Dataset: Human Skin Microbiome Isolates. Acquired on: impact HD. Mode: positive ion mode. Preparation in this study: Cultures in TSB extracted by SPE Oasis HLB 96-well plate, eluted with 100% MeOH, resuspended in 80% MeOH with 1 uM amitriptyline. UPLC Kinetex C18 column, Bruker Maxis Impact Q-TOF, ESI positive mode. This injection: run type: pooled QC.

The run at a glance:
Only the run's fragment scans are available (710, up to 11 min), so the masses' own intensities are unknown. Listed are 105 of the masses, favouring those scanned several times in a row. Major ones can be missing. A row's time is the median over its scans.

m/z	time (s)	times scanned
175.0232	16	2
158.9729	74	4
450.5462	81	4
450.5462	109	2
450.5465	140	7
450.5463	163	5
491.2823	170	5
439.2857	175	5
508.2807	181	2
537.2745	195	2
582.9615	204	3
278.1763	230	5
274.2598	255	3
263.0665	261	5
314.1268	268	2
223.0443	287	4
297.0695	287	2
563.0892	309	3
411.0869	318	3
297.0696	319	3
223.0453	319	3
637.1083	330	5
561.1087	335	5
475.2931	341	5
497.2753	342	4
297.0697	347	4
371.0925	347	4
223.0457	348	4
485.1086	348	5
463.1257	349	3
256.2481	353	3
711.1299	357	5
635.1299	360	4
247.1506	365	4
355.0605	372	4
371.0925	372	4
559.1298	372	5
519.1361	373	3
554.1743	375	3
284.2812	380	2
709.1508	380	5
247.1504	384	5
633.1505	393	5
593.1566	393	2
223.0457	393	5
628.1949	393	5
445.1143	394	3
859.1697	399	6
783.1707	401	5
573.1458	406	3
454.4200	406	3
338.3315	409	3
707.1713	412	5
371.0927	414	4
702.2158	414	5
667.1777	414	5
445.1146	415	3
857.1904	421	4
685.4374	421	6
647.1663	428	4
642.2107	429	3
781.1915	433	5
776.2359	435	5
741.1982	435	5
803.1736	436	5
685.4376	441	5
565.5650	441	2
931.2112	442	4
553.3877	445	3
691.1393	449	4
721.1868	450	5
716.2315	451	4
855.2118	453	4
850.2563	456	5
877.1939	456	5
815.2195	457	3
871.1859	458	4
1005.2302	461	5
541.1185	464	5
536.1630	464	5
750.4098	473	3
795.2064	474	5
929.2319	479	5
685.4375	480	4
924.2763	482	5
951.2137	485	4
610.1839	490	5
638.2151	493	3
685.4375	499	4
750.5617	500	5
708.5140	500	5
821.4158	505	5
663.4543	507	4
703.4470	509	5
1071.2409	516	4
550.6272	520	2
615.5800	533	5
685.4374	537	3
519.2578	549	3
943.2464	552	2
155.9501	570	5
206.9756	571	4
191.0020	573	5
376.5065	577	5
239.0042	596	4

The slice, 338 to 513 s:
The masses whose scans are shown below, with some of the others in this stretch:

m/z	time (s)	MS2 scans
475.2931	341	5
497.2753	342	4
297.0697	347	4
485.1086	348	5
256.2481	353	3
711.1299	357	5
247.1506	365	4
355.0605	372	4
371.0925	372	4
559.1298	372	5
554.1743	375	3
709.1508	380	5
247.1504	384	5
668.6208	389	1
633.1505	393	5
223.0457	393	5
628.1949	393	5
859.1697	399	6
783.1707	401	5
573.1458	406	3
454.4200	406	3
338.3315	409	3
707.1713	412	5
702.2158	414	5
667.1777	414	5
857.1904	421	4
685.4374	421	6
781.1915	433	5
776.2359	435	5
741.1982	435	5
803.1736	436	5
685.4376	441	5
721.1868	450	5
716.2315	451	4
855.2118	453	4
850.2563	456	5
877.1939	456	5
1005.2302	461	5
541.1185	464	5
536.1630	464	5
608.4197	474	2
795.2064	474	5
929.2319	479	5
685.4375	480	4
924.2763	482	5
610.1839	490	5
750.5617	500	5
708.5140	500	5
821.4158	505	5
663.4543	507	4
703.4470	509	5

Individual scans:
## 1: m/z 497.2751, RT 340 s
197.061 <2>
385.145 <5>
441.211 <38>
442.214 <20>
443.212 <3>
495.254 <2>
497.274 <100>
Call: Best ion formula, uncertain: C26H34N8NaO+. This scan alone may not settle the call.
Annotated peaks: 441.211: C22H26N8NaO+ loss of C4H8; 497.274: C26H34N8NaO+ precursor

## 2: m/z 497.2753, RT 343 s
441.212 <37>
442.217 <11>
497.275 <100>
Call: Best ion formula, uncertain: C26H34N8NaO+. This scan alone may not settle the call.
Annotated peaks: 441.212: C22H26N8NaO+ loss of C4H8; 497.275: C26H34N8NaO+ precursor

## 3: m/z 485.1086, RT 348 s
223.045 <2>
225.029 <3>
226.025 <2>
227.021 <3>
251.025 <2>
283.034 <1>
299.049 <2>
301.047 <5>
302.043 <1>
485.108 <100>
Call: Reads as siloxane background ion. This scan alone may not settle the call.

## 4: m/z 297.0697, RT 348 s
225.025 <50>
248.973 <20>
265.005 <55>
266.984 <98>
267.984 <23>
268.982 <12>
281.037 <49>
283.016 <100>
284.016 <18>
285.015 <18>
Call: Reads as metal adduct ion.

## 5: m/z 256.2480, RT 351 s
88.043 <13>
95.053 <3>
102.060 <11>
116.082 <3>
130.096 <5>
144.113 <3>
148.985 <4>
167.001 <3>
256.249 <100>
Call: Formula: undetermined. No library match.

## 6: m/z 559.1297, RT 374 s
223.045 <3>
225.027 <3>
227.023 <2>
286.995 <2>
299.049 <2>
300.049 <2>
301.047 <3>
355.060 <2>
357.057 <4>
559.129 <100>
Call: Best ion formula, uncertain: C26H25ClN6NaO3S+. This scan alone may not settle the call.
Ranked candidates for C26H25ClN6O3S [M+Na]+: 0.08 N#CCCN(C1CCCC1)S(=O)(=O)c1ccc(Nc2ncc3c(n2)-c2ccc(Cl)cc2NC(=O)C3)cc1; 0.03 [C-]#[N+]CCN(C1CCCC1)S(=O)(=O)c1ccc(Nc2ncc3c(n2)-c2ccc(Cl)cc2NC(=O)C3)cc1; 0.89 something else

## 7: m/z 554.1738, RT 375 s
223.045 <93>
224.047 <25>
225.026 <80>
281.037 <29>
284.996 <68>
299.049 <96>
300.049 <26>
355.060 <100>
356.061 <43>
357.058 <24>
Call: Best ion formula, uncertain: C26H29ClN7O3S+. This ion alone may not settle the call.
Annotated peaks: 300.049: C16H13ClN2S+•

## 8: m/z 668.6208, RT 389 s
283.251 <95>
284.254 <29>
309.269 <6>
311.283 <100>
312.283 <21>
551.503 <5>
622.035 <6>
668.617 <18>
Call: Best ion formula, uncertain: C41H82NO5+. This scan alone may not settle the call.
Annotated peaks: 551.503: C35H67O4+; 668.617: C41H82NO5+ precursor

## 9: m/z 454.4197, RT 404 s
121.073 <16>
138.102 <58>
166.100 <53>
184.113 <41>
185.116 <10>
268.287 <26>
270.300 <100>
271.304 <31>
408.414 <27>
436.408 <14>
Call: Precursor loses H2O to 436.408, CH2O2 to 408.414. Small ions: 138.102 C7H12N3+. Formula: undetermined. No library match.

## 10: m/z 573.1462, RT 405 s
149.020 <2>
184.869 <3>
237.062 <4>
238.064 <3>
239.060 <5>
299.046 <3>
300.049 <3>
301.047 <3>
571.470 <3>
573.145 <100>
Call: Formula: undetermined. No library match.

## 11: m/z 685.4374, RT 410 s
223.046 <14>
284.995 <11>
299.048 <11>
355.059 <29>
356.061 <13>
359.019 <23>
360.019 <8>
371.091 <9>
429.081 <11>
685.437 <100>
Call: Best ion formula, uncertain: C42H63NaO4P+. This ion alone may not settle the call.

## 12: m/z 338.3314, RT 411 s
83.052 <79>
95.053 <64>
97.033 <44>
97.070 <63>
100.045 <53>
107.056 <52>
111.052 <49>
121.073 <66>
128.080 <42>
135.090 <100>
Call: Formula: undetermined. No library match.

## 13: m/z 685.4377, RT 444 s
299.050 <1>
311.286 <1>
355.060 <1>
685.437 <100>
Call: Best ion formula, uncertain: C37H67O7P2+. This scan alone may not settle the call.

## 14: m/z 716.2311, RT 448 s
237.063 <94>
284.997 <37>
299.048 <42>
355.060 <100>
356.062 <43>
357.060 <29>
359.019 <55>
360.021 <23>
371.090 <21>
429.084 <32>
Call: Candidate ion formulas, none certain: C33H38N3O15+, score 0.18. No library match.

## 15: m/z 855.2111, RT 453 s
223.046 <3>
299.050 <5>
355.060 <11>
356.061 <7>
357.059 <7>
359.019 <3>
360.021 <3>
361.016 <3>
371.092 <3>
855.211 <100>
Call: Best ion formula, uncertain: C42H40NaO18+. This scan alone may not settle the call.
Annotated peaks: 357.059: C18H13O8+; 361.016: C14H10NaO10+; 371.092: C23H15O5+; 855.211: C42H40NaO18+ precursor

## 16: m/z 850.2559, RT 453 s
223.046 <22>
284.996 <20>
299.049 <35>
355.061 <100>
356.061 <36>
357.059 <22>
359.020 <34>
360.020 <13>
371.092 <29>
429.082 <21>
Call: Best ion formula, uncertain: C42H44NO18+. This ion alone may not settle the call.
Annotated peaks: 223.046: C7H11O8+; 284.996: C6H7NO12+•; 356.061: C14H14NO10+; 360.020: C12H10NO12+; 371.092: C23H15O5+; 429.082: C21H17O10+

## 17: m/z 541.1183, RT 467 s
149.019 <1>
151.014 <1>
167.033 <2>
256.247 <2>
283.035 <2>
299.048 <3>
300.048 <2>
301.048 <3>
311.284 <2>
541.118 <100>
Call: Candidate ion formulas, none certain: C17H26N4O14P+, score 0.12. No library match.

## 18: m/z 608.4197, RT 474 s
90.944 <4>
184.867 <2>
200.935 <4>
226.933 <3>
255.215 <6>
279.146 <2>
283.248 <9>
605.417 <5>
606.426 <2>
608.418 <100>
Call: Best ion formula, uncertain: C31H64NO6P2+. This scan alone may not settle the call.

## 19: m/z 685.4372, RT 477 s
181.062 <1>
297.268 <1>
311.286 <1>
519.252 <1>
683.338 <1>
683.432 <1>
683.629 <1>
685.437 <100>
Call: Composition C42H63NaO4P+; not identified further. This ion alone may not settle the call.

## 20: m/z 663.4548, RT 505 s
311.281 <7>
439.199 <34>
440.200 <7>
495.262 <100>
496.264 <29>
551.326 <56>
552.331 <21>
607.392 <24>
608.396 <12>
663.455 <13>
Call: Composition C42H64O4P+; not identified further. This scan alone may not settle the call.

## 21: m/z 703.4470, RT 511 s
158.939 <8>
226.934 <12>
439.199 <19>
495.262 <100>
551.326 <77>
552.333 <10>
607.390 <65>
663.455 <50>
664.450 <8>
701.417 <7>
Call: Best ion formula, uncertain: C42H65NaO5P+.
Annotated peaks: 439.199: C24H33NaO4P+; 495.262: C28H41NaO4P+; 551.326: C32H49NaO4P+; 663.455: C42H64O4P+ loss of HNaO

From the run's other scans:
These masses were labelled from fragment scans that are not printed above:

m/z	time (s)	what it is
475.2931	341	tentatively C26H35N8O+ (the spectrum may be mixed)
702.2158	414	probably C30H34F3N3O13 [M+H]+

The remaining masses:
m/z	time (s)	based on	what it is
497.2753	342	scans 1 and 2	tentatively C26H34N8NaO+
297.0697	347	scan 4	probably a metal adduct ion
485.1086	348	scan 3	probably a siloxane background ion
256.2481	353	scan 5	no label
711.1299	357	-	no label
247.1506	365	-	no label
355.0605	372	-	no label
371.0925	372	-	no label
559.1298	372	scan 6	tentatively C26H25ClN6NaO3S+
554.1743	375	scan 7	tentatively C26H29ClN7O3S+
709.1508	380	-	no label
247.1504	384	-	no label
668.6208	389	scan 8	tentatively C41H82NO5+
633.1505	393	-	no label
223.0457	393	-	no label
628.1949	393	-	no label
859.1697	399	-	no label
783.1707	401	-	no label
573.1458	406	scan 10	no label
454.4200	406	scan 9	no label
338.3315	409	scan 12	no label
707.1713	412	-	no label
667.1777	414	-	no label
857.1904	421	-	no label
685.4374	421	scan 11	tentatively C42H63NaO4P+
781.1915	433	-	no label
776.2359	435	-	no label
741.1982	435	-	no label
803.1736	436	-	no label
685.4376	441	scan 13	tentatively C37H67O7P2+
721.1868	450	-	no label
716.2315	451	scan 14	no label
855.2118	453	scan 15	tentatively C42H40NaO18+
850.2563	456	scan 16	tentatively C42H44NO18+
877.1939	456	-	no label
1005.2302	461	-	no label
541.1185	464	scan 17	no label
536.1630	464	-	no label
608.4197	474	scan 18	tentatively C31H64NO6P2+
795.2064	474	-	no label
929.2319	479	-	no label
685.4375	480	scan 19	probably C42H63NaO4P+
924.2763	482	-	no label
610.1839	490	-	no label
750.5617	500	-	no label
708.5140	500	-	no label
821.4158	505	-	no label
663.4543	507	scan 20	probably C42H64O4P+
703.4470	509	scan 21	tentatively C42H65NaO5P+